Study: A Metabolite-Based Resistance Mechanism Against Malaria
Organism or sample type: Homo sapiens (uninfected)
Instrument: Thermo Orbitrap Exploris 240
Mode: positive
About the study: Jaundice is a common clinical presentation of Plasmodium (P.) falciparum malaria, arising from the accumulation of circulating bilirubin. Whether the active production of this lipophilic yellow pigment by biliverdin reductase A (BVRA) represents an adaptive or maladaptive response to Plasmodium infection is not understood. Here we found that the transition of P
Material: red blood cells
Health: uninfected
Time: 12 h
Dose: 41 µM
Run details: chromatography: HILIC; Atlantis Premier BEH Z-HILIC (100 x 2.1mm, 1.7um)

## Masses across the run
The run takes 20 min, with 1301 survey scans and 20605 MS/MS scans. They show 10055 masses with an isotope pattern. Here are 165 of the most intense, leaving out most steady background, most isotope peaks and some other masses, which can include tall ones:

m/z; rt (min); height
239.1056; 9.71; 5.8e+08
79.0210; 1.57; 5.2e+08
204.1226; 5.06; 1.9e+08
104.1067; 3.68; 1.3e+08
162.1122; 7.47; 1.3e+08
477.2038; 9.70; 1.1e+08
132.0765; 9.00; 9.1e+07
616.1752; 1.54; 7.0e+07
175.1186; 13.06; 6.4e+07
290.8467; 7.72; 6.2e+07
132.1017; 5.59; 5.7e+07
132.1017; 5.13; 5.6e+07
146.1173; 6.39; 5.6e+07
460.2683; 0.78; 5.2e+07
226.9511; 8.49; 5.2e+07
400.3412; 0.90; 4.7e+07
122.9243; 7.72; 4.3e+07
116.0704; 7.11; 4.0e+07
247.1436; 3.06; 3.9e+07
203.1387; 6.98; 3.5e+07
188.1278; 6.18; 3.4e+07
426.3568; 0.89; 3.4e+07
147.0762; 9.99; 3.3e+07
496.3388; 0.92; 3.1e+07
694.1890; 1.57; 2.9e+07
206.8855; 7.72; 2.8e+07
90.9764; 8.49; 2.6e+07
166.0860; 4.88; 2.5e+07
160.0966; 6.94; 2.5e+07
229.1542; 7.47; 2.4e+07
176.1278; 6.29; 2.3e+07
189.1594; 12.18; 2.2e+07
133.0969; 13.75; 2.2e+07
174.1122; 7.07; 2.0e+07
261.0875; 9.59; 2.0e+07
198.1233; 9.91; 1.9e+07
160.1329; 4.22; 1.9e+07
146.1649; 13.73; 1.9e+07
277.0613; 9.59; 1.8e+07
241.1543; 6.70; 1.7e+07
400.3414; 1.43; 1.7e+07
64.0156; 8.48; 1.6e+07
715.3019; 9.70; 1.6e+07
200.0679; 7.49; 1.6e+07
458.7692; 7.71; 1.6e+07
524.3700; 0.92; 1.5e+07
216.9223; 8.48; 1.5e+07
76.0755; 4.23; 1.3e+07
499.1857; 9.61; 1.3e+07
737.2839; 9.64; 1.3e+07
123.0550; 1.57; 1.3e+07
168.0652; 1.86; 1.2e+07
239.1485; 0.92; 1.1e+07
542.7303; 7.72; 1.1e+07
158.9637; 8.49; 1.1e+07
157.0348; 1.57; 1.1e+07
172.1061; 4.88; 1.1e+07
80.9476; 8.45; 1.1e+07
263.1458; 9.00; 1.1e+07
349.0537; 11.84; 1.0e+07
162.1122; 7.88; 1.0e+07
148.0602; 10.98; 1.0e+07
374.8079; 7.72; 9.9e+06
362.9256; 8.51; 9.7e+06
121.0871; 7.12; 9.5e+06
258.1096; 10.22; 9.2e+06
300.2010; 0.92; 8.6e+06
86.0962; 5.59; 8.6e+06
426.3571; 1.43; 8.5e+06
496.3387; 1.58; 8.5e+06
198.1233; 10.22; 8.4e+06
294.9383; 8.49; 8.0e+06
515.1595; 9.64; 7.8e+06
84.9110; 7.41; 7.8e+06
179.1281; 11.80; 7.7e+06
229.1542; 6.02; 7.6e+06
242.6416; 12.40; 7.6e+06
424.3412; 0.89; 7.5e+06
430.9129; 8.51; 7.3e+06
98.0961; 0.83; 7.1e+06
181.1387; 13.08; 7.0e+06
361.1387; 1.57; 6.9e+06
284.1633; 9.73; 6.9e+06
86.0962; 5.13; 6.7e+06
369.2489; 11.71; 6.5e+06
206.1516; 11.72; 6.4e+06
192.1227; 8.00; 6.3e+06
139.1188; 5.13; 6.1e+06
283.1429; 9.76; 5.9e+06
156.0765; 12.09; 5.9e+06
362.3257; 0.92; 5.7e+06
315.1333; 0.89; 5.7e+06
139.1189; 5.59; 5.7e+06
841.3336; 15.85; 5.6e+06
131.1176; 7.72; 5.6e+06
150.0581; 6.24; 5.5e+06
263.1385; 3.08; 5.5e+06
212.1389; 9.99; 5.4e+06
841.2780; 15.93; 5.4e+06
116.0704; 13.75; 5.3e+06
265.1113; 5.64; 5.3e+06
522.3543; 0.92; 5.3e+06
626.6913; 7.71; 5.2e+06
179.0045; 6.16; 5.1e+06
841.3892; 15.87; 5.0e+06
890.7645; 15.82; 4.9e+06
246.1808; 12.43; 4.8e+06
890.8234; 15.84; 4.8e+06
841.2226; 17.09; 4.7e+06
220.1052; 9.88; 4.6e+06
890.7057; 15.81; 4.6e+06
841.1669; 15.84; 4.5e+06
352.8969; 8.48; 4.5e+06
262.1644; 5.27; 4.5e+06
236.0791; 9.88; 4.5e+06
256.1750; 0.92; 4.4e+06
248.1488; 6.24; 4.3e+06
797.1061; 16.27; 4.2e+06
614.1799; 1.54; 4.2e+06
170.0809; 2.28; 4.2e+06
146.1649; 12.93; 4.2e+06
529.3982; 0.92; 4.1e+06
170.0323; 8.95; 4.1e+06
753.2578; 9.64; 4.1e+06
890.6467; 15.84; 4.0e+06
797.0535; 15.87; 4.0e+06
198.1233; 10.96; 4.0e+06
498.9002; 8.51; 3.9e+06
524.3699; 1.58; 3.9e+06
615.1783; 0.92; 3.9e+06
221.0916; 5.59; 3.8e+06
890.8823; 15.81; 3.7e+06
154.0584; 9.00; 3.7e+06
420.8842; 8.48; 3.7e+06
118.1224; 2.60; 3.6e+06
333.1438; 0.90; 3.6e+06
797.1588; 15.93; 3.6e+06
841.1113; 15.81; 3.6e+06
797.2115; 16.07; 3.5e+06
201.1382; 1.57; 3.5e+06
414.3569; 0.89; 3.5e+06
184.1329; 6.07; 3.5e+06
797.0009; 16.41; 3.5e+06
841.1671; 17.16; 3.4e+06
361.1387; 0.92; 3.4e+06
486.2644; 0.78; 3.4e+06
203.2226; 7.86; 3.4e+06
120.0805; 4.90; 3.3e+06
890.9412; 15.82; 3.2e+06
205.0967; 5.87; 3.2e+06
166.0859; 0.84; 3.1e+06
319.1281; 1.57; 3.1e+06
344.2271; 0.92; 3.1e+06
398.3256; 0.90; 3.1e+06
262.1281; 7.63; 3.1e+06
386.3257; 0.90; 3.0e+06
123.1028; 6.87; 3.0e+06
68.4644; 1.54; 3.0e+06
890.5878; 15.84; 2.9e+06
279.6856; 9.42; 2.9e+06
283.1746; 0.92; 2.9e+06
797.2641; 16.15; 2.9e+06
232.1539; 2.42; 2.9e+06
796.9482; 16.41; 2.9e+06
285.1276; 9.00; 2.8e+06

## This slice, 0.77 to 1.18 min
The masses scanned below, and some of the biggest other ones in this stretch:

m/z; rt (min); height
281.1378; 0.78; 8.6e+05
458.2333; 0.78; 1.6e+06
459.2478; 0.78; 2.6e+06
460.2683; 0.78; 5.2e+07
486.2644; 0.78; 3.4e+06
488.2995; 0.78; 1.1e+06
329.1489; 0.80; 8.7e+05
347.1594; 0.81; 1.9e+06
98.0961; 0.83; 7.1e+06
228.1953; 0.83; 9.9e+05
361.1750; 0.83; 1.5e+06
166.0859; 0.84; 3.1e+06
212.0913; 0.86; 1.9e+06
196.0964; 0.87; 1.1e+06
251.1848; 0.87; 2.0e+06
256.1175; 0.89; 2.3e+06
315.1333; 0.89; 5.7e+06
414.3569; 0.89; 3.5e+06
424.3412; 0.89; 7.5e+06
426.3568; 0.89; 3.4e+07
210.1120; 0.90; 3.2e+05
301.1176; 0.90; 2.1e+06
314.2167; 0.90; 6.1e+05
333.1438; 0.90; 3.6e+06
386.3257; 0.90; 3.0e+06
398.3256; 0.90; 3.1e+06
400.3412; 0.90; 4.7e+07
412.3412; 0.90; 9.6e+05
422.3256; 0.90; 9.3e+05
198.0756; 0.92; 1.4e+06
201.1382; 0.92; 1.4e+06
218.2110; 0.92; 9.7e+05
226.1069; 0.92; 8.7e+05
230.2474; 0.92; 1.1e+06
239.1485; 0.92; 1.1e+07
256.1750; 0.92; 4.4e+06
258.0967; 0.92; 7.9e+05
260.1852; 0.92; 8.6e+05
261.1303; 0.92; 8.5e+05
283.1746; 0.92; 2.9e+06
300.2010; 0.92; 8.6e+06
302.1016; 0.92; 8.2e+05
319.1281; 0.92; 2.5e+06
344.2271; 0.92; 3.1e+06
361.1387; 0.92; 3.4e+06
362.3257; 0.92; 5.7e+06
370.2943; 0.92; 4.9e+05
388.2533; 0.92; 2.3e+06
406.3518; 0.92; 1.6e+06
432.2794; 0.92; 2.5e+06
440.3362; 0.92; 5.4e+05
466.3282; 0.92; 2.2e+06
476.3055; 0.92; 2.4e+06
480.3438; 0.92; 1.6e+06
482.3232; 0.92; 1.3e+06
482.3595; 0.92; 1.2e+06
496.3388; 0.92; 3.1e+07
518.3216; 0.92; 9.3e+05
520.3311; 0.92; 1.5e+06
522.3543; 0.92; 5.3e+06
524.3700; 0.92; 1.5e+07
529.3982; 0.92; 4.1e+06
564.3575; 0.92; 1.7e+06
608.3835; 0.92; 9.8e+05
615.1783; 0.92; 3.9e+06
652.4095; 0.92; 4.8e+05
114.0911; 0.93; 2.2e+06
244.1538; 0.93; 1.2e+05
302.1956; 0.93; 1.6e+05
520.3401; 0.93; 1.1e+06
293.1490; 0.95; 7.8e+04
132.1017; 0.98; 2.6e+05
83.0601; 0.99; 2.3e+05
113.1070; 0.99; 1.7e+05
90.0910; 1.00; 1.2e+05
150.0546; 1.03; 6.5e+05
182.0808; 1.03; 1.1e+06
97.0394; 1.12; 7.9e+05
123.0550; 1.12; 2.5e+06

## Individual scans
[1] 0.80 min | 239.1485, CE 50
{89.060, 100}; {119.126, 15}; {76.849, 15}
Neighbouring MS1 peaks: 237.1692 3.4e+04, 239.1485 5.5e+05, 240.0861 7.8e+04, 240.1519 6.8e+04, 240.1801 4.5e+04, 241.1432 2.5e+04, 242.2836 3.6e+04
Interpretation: Composition C10H23O6+; not identified further. This scan alone may not settle the call. Confidence 0.96.
Possible structures for C10H22O6 [M+H]+ (probability): pentaethylene glycol, OCCOCCOCCOCCOCCO (47%) | something else (53%)
Peak assignments: 89.060 C4H9O2+

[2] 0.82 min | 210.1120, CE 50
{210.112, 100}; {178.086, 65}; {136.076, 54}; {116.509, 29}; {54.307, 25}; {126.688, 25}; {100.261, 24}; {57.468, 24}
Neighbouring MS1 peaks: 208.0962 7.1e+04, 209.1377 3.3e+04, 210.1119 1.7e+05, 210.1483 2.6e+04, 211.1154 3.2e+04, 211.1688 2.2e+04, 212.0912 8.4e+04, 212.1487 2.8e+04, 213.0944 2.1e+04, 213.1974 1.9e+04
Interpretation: Composition C11H16NO3+; not identified further. This scan alone may not settle the call.

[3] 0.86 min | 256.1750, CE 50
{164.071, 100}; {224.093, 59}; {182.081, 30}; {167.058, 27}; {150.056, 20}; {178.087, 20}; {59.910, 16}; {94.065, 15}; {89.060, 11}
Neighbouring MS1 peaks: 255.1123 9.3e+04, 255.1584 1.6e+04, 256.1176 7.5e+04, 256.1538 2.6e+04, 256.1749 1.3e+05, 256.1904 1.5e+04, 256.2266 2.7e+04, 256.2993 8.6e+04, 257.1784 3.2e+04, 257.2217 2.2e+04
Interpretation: Comes out with scan 1, and the two masses fit one molecule, C10H22O6, as [M+H]+ there and [M+NH4]+ here. The ion is then C10H26NO6+.

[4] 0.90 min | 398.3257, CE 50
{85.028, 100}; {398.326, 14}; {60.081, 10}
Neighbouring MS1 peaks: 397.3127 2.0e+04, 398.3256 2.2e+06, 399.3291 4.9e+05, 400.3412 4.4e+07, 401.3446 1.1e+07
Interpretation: Level 3: CAR 16:1 | C23H43NO4 | [M+H]+.
Peak assignments: 398.326 precursor | 85.028 C4H5O2+ | 60.081 C3H10N+

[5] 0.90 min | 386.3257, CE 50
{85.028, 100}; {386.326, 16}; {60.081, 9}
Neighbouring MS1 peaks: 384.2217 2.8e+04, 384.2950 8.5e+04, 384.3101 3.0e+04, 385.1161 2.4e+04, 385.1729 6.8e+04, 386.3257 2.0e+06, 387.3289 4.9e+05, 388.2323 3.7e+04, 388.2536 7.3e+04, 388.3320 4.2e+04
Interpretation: [M+H]+ of CAR 15:0, C22H43NO4 (rule-based lipid annotation).
Peak assignments: 386.326 precursor | 85.028 C4H5O2+ | 60.081 C3H10N+

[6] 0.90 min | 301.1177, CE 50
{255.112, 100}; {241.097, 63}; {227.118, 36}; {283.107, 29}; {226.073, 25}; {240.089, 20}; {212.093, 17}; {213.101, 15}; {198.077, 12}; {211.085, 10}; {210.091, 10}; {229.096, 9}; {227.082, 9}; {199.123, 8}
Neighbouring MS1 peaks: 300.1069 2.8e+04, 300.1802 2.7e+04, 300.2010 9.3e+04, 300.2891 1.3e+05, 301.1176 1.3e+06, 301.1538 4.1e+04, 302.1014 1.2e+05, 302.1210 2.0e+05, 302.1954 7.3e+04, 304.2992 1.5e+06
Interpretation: Composition C16H17N2O4+; not identified further. Confidence 1.00.
Peak assignments: 283.107 C16H15N2O3+ (loss of H2O) | 255.112 C15H15N2O2+ (loss of CH2O2) | 241.097 C14H13N2O2+ (loss of C2H4O2) | 240.089 C14H12N2O2+• | 229.096 C13H13N2O2+ (loss of C3H4O2) | 227.118 C14H15N2O+ (loss of C2H2O3) | 227.082 C13H11N2O2+ (loss of C3H6O2) | 226.073 C13H10N2O2+• | 213.101 C13H13N2O+ (loss of C3H4O3) | 210.091 C14H12NO+ (loss of C2H5NO3) | 199.123 C13H15N2+

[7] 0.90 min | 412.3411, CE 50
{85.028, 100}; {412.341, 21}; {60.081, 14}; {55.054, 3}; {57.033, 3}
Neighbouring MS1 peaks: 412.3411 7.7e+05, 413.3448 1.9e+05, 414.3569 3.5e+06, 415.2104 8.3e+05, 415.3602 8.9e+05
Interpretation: Composition C24H46NO4+; not identified further. Confidence 1.00. Class: Fatty Acyls.
Peak assignments: 412.341 precursor | 85.028 C4H5O2+ | 60.081 C3H10N+

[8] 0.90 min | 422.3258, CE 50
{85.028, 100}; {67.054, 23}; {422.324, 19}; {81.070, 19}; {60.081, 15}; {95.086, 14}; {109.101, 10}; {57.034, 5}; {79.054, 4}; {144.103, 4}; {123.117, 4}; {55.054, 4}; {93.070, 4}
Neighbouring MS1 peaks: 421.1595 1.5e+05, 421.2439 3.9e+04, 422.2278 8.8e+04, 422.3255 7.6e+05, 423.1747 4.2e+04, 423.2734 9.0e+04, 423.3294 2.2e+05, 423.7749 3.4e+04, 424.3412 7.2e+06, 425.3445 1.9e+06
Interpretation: Composition C25H44NO4+; not identified further. Confidence 1.00.
Peak assignments: 422.324 precursor | 144.103 C7H14NO2+ | 109.101 C8H13+ | 95.086 C7H11+ | 85.028 C4H5O2+ | 81.070 C6H9+ | 79.054 C6H7+ | 67.054 C5H7+ | 60.081 C3H10N+ | 57.034 C3H5O+

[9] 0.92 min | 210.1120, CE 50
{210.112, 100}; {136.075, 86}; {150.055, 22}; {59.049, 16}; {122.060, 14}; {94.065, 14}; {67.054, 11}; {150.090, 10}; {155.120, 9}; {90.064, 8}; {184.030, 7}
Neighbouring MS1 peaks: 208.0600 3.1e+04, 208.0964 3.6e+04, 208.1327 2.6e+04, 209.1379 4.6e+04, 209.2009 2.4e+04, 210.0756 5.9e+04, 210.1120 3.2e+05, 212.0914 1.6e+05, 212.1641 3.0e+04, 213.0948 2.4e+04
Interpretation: Composition C11H16NO3+; not identified further. Confidence 1.00.
Peak assignments: 210.112 precursor | 150.090 C9H12NO+ (loss of C2H4O2) | 150.055 C8H8NO2+ (loss of C3H8O) | 136.075 C8H10NO+ (loss of C3H6O2) | 122.060 C7H8NO+ (loss of C4H8O2) | 94.065 C6H8N+ | 67.054 C5H7+ | 59.049 C3H7O+

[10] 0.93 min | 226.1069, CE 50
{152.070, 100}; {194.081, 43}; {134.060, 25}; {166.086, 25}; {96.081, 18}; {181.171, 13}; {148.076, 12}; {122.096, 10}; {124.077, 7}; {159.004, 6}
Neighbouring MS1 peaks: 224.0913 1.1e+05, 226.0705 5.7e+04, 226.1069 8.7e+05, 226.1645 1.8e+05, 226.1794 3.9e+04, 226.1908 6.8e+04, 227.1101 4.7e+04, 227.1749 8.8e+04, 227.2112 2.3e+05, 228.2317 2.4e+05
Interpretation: Ion C11H16NO4+, likely [M+H]+ of C11H15NO4; structure open. Confidence 0.88.
Peak assignments: 194.081 C10H12NO3+ (loss of CH4O) | 166.086 C9H12NO2+ (loss of C2H4O2) | 152.070 C8H10NO2+ (loss of C3H6O2) | 148.076 C9H10NO+ (loss of C2H6O3) | 134.060 C8H8NO+ (loss of C3H8O3) | 122.096 C8H12N+ | 96.081 C6H10N+

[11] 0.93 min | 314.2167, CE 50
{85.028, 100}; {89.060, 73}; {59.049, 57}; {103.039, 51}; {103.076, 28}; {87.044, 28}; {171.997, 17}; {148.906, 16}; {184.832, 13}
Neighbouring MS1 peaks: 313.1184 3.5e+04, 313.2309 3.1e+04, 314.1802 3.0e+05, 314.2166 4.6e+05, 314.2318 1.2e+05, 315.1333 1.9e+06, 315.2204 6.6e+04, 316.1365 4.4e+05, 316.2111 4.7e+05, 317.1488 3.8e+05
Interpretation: Ion C13H32NO7+, likely [M+NH4]+ of C13H28O7; structure open. Confidence 0.96. Class: Organooxygen compounds.
Possible structures for C13H28O7 [M+NH4]+ (probability): hexaethylene glycol monomethyl ether, COCCOCCOCCOCCOCCOCCO (43%) | COCCOCCOCCOCCOCC(OC)OC (in silico) (5%) | something else (52%)
Peak assignments: 103.076 C5H11O2+ | 103.039 C4H7O3+ | 89.060 C4H9O2+ | 87.044 C4H7O2+ | 85.028 C4H5O2+ | 59.049 C3H7O+

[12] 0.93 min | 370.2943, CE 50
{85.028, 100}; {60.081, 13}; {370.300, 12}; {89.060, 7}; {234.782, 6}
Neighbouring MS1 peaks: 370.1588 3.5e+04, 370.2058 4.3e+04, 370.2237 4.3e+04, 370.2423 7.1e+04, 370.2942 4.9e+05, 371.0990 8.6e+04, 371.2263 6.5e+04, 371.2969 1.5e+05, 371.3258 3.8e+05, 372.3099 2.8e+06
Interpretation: Composition C21H40NO4+; not identified further. Confidence 0.99. Class: Fatty Acyls.
Peak assignments: 85.028 C4H5O2+ | 60.081 C3H10N+

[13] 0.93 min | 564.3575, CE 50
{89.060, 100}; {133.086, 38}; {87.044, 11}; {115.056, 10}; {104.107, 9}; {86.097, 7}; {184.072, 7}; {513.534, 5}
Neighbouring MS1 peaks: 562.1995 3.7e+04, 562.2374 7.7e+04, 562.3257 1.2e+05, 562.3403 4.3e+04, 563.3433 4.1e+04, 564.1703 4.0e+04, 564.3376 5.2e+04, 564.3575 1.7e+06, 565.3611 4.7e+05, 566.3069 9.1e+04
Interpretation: Best structure, with high confidence: dodecaethylene glycol, OCCOCCOCCOCCOCCOCCOCCOCCOCCOCCOCCOCCO (C24H50O13, [M+NH4]+). Confidence 0.93.
Possible structures for C24H50O13 [M+NH4]+ (probability): dodecaethylene glycol, OCCOCCOCCOCCOCCOCCOCCOCCOCCOCCOCCOCCO (93%) | something else (7%)
Peak assignments: 133.086 C6H13O3+ | 89.060 C4H9O2+ | 87.044 C4H7O2+

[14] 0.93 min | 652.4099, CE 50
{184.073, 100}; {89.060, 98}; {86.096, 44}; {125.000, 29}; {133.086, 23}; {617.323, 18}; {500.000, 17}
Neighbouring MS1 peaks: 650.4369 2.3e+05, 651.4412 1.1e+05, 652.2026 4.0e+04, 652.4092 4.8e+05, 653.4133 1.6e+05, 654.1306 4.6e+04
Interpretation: Small ions: 133.086 C6H13O3+, 89.060 C4H9O2+, 86.096 C5H12N+. No confident formula. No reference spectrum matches.

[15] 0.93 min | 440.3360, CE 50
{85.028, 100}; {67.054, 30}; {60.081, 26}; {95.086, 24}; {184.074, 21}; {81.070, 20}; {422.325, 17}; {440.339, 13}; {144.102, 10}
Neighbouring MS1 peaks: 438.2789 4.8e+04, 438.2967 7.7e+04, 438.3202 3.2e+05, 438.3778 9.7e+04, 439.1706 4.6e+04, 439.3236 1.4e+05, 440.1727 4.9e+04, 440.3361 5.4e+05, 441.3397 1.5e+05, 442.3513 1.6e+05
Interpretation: CAR 18:2;O, C25H45NO5, [M+H]+; acylcarnitine by its class-specific fragments.
Peak assignments: 440.339 precursor | 144.102 C7H14NO2+ | 95.086 C7H11+ | 85.028 C4H5O2+ | 81.070 C6H9+ | 67.054 C5H7+ | 60.081 C3H10N+

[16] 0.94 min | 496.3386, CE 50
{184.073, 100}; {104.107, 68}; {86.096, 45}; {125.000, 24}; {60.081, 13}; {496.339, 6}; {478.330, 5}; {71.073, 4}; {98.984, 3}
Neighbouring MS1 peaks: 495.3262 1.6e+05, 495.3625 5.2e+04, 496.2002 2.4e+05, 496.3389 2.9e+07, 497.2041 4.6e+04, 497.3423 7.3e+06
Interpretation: lysophosphatidylcholine; LPC 16:0; C24H50NO7P; [M+H]+.
Peak assignments: 496.339 precursor | 478.330 C24H49NO6P+ (loss of H2O) | 184.073 C5H15NO4P+ | 125.000 C2H6O4P+ | 104.107 C5H14NO+ | 86.096 C5H12N+ | 60.081 C3H10N+

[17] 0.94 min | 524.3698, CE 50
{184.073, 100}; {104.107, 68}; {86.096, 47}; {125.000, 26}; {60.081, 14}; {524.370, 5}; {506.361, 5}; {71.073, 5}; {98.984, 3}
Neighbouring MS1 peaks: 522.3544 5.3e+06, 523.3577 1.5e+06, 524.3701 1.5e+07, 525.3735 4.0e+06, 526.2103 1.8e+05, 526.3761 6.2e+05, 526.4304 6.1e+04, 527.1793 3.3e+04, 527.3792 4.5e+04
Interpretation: Lipid: LPC 18:0 (C26H54NO7P, [M+H]+).
Peak assignments: 524.370 precursor | 506.361 C26H53NO6P+ (loss of H2O) | 184.073 C5H15NO4P+ | 125.000 C2H6O4P+ | 104.107 C5H14NO+ | 86.096 C5H12N+ | 60.081 C3H10N+

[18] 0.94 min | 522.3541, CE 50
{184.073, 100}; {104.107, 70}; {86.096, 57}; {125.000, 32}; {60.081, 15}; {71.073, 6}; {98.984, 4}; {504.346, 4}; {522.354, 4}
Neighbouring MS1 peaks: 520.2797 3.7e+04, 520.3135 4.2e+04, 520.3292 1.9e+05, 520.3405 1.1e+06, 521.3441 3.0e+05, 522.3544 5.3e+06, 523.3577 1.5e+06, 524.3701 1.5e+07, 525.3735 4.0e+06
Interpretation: lysophosphatidylcholine; LPC 18:1; C26H52NO7P; [M+H]+.
Peak assignments: 522.354 precursor | 184.073 C5H15NO4P+ | 125.000 C2H6O4P+ | 104.107 C5H14NO+ | 98.984 H4O4P+ | 86.096 C5H12N+ | 60.081 C3H10N+

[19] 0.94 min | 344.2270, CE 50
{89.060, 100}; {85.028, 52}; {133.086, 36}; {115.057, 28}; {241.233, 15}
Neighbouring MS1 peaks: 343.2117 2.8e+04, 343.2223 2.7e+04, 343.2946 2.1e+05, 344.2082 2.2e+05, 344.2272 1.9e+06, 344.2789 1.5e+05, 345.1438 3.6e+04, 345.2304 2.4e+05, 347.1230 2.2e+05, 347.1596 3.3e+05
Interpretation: Best structure, with high confidence: heptaethylene glycol, OCCOCCOCCOCCOCCOCCOCCO (C14H30O8, [M+NH4]+). Confidence 0.95. Class: Organooxygen compounds.
Possible structures for C14H30O8 [M+NH4]+ (probability): heptaethylene glycol, OCCOCCOCCOCCOCCOCCOCCO (95%) | something else (5%)
Peak assignments: 133.086 C6H13O3+ | 89.060 C4H9O2+ | 85.028 C4H5O2+

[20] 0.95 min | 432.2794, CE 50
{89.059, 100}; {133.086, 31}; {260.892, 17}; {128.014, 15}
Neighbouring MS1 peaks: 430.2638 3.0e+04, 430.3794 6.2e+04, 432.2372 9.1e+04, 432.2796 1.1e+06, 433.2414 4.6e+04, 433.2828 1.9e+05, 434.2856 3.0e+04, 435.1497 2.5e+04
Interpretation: Composition C18H42NO10+; not identified further. Confidence 0.96.
Peak assignments: 133.086 C6H13O3+ | 89.059 C4H9O2+

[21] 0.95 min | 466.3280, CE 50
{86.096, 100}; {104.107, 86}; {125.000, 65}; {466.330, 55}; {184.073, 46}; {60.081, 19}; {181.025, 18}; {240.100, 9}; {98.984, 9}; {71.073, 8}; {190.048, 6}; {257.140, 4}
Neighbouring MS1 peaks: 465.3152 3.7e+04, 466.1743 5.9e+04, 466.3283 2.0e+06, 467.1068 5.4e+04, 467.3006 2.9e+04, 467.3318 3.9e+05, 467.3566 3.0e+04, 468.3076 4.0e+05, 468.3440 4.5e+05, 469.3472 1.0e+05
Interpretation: [M+H]+ of LPC O-15:1, C23H48NO6P. Confidence 0.99.
Peak assignments: 466.330 precursor | 240.100 C8H19NO5P+ | 190.048 C3H13NO6P+ | 184.073 C5H15NO4P+ | 181.025 C5H10O5P+ | 125.000 C2H6O4P+ | 104.107 C5H14NO+ | 98.984 H4O4P+ | 86.096 C5H12N+ | 60.081 C3H10N+

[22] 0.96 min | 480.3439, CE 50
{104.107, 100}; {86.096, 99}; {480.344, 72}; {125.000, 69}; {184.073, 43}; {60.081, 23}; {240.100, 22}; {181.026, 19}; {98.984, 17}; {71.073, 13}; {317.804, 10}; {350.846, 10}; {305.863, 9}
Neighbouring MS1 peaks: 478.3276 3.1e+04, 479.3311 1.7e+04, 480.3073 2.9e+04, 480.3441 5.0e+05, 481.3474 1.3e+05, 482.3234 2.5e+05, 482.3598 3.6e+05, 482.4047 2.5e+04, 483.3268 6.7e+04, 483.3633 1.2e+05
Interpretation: Ion C24H51NO6P+, likely [M+H]+ of C24H50NO6P; structure open. Confidence 0.94. Class: Glycerophospholipids.
Peak assignments: 480.344 precursor | 240.100 C8H19NO5P+ | 184.073 C5H15NO4P+ | 181.026 C5H10O5P+ | 125.000 C2H6O4P+ | 104.107 C5H14NO+ | 98.984 H4O4P+ | 86.096 C5H12N+ | 60.081 C3H10N+

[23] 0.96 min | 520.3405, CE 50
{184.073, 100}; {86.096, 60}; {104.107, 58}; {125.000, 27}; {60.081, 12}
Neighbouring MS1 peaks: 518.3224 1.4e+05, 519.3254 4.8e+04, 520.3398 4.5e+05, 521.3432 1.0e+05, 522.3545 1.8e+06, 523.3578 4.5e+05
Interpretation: Fragments are those of a lysophosphatidylcholine. Mass fits LPC 18:2, C26H50NO7P, as [M+H]+.
Peak assignments: 184.073 C5H15NO4P+ | 125.000 C2H6O4P+ | 104.107 C5H14NO+ | 86.096 C5H12N+ | 60.081 C3H10N+

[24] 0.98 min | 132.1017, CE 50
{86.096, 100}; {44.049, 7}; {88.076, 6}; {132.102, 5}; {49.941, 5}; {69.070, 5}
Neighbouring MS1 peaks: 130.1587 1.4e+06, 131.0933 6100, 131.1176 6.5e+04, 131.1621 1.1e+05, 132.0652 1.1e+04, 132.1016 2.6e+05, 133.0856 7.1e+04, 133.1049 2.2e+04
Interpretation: Composition C6H14NO2+; not identified further. Confidence 1.00. Class: Carboxylic acids and derivatives.
Peak assignments: 132.102 precursor | 88.076 C4H10NO+ (loss of C2H4O) | 86.096 C5H12N+ (loss of CH2O2) | 69.070 C5H9+ (loss of CH5NO2) | 44.049 C2H6N+ (loss of C4H8O2)

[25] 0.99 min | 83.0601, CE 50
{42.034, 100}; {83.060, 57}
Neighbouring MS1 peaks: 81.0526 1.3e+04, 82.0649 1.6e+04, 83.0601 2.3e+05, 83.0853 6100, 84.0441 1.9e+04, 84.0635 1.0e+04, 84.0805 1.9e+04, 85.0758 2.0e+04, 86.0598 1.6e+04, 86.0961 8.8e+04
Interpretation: Composition C4H7N2+; not identified further. Confidence 0.95.
Peak assignments: 83.060 precursor | 42.034 C2H4N+ (loss of C2H3N)

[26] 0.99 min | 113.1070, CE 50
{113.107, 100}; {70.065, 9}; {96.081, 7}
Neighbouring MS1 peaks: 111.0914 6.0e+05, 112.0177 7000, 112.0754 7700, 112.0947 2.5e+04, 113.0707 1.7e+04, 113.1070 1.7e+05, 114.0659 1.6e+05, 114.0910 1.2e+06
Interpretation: Ion C6H13N2+, likely [M+H]+ of C6H12N2; structure open. Confidence 0.95.
Peak assignments: 113.107 precursor | 96.081 C6H10N+ (loss of NH3) | 70.065 C4H8N+ (loss of C2H5N)

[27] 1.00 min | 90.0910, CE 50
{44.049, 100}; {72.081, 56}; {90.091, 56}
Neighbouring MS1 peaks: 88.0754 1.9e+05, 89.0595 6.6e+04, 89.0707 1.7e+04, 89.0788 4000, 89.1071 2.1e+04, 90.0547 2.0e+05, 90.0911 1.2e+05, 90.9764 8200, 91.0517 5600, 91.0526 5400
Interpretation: Ion C4H12NO+, likely [M+H]+ of C4H11NO; structure open. Confidence 0.99. Class: Organonitrogen compounds.
Possible structures for C4H11NO [M+H]+ (probability): 2-(ethylamino)ethanol, CCNCCO (27%) | Dimethylethanolamine, CN(C)CCO (25%) | 3-(methylamino)propan-1-ol, CNCCCO (5%) | something else (43%)
Peak assignments: 90.091 precursor | 72.081 C4H10N+ (loss of H2O) | 44.049 C2H6N+ (loss of C2H6O)

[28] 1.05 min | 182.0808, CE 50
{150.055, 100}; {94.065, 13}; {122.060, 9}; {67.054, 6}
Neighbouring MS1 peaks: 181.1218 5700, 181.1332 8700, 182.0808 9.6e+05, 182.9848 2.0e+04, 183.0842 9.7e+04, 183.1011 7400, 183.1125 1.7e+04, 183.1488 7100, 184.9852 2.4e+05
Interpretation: Ion C9H12NO3+, likely [M+H]+ of C9H11NO3; structure open. Confidence 0.98.
Possible structures for C9H11NO3 [M+H]+ (probability): 3-hydroxy-5-(methoxymethyl)-2-methylpyridine-4-carbaldehyde, COCc1cnc(C)c(O)c1C=O (13%) | 1-methoxy-6-methyl-1,3-dihydrofuro[3,4-c]pyridin-7-ol, COC1OCc2cnc(C)c(O)c21 (7%) | something else (80%)
Peak assignments: 150.055 C8H8NO2+ (loss of CH4O) | 122.060 C7H8NO+ (loss of C2H4O2) | 94.065 C6H8N+ (loss of C3H4O3) | 67.054 C5H7+

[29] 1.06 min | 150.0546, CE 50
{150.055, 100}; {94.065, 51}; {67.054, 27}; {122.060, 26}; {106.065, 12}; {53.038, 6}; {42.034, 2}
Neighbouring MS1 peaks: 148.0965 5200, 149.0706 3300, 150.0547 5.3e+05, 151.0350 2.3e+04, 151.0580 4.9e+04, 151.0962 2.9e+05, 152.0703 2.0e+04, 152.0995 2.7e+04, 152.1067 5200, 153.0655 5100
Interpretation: Elutes with scan 28, which has this ion among its fragments, so it may be a piece formed before the scan. Without that clue: Composition C8H8NO2+; not identified further. Confidence 1.00. Class: Pyridines and derivatives.
Peak assignments: 150.055 precursor | 122.060 C7H8NO+ (loss of CO) | 106.065 C7H8N+ (loss of CO2) | 94.065 C6H8N+ (loss of C2O2) | 67.054 C5H7+ (loss of C3HNO2) | 53.038 C4H5+ (loss of C4H3NO2) | 42.034 C2H4N+

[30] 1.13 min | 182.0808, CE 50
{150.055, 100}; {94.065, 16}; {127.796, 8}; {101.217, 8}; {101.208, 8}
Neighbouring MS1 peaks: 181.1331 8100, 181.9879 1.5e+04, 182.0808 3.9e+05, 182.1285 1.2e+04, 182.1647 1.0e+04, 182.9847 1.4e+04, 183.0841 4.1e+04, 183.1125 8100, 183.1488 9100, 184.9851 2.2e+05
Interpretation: Ion C9H12NO3+, likely [M+H]+ of C9H11NO3; structure open. Confidence 0.84.
Peak assignments: 150.055 C8H8NO2+ (loss of CH4O) | 94.065 C6H8N+ (loss of C3H4O3)

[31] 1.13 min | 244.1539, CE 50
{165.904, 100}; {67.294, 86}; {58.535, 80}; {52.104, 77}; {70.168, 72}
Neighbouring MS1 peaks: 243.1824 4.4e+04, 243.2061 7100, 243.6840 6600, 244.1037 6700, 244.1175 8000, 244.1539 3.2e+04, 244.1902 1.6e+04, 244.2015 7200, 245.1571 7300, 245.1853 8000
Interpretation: Ion formula probably C12H22NO4+. This scan alone may not settle the call. Much of the strong signal is not assigned to this ion. The spectrum may be mixed.

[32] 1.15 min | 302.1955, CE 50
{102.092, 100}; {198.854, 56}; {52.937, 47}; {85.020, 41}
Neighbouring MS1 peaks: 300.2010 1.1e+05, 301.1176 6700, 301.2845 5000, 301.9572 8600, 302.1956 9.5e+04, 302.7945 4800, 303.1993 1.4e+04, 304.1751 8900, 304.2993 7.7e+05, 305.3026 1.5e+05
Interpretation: Ion formula probably C15H28NO5+. Much of the strong signal is not assigned to this ion.

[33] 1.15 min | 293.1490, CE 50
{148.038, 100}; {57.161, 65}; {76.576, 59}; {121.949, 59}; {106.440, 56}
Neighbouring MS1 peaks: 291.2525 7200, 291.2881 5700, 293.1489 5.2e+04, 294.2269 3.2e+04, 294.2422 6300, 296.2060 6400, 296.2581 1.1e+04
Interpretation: Ion formula probably C15H21N2O4+. This scan alone may not settle the call. Much of the strong signal is not assigned to this ion.

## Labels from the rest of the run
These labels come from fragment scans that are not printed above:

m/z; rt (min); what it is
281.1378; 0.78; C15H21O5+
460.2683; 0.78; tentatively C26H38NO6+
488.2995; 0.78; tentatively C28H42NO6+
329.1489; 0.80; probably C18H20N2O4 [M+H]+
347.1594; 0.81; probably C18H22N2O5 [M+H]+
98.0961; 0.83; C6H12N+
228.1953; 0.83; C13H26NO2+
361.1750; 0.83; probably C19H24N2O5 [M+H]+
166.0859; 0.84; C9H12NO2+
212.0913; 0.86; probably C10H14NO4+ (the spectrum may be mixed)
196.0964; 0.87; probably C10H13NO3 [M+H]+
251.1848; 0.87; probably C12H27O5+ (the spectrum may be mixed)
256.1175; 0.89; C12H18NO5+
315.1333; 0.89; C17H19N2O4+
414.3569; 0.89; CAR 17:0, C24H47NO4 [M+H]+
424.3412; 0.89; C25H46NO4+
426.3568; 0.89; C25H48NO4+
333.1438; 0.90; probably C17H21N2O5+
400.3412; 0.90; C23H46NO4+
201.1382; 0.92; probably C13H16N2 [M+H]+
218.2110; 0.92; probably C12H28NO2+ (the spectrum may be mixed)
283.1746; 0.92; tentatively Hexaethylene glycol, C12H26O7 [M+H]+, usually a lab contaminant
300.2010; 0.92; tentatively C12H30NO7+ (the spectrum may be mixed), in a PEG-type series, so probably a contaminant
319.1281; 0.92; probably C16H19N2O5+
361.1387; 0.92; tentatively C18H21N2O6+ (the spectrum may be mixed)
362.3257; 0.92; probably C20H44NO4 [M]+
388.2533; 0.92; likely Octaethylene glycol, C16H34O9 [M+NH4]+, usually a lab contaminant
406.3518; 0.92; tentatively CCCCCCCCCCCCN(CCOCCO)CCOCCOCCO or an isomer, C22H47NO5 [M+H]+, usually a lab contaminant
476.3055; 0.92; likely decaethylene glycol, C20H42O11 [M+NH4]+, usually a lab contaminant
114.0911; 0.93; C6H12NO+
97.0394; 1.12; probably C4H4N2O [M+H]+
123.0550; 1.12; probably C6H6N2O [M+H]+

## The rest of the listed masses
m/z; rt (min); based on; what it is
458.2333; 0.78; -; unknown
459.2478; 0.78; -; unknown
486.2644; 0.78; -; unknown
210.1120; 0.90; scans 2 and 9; probably C11H16NO3+
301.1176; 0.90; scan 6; C16H17N2O4+
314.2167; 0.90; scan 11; probably C13H28O7 [M+NH4]+
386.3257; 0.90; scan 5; CAR 15:0, C22H43NO4 [M+H]+
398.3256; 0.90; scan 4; CAR 16:1, C23H43NO4 [M+H]+
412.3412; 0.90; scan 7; C24H46NO4+
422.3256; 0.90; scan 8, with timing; probably [M+H-H2O]+ of the molecule that gives 440.3362 (CAR 18:2;O)
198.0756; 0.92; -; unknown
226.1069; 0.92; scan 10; probably C11H15NO4 [M+H]+
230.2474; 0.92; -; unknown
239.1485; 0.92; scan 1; probably C10H23O6+, which with 261.1303 and 256.1750 fits [M+H]+ of C10H22O6
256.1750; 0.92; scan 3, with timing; probably [M+NH4]+ of the molecule that gives 239.1485 (C10H22O6)
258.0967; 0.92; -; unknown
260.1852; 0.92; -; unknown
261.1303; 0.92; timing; probably [M+Na]+ of the molecule that gives 239.1485 (C10H22O6)
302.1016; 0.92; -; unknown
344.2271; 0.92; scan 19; heptaethylene glycol, C14H30O8 [M+NH4]+, usually a lab contaminant
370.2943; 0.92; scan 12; C21H40NO4+
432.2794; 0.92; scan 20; C18H42NO10+, in a PEG-type series, so probably a contaminant
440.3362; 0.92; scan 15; CAR 18:2;O, C25H45NO5 [M+H]+
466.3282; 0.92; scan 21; LPC O-15:1, C23H48NO6P [M+H]+
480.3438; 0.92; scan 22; probably C24H50NO6P [M+H]+
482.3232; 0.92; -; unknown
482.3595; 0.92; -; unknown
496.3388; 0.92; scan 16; LPC 16:0, C24H50NO7P [M+H]+
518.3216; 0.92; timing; probably [M+Na]+ of the molecule that gives 496.3388 (LPC 16:0)
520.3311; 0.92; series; likely an ethoxylated polymer, one of a series with steps of C2H4O
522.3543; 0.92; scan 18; LPC 18:1, C26H52NO7P [M+H]+
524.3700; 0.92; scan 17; LPC 18:0, C26H54NO7P [M+H]+
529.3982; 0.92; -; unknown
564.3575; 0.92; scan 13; dodecaethylene glycol, C24H50O13 [M+NH4]+, usually a lab contaminant
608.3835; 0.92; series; likely an ethoxylated polymer, one of a series with steps of C2H4O
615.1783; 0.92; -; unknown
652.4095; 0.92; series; likely an ethoxylated polymer, one of a series with steps of C2H4O
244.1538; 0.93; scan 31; tentatively C12H22NO4+ (the spectrum may be mixed)
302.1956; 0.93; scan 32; tentatively C15H28NO5+ (the spectrum may be mixed)
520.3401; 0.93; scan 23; LPC 18:2, C26H50NO7P [M+H]+
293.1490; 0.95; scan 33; tentatively C15H21N2O4+ (the spectrum may be mixed)
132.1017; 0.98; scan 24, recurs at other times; C6H14NO2+ (perhaps background, or a peak's tail)
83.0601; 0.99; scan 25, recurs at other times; C4H7N2+ (perhaps background, or a peak's tail)
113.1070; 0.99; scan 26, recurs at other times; probably C6H12N2 [M+H]+ (perhaps background, or a peak's tail)
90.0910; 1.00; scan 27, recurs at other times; probably C4H11NO [M+H]+ (perhaps background, or a peak's tail)
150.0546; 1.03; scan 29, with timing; C8H8NO2+, probably an in-source fragment of the molecule that gives 182.0808 (C9H11NO3)
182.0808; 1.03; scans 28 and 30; probably C9H11NO3 [M+H]+

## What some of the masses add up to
- At 0.92 min, 2 masses probably come from one molecule, LPC 16:0 (C24H50NO7P): 496.3388 [M+H]+ and 518.3216 [M+Na]+.
- At 0.92 min, 2 masses probably come from one molecule, CAR 18:2;O (C25H45NO5): 440.3362 [M+H]+ and 422.3256 [M+H-H2O]+.
- At 0.92 min, 3 masses probably come from one molecule, C10H22O6: 239.1485 [M+H]+, 261.1303 [M+Na]+ and 256.1750 [M+NH4]+.
- At 1.03 min, 2 masses probably come from one molecule, C9H11NO3: 182.0808 [M+H]+ and 150.0546 fragment.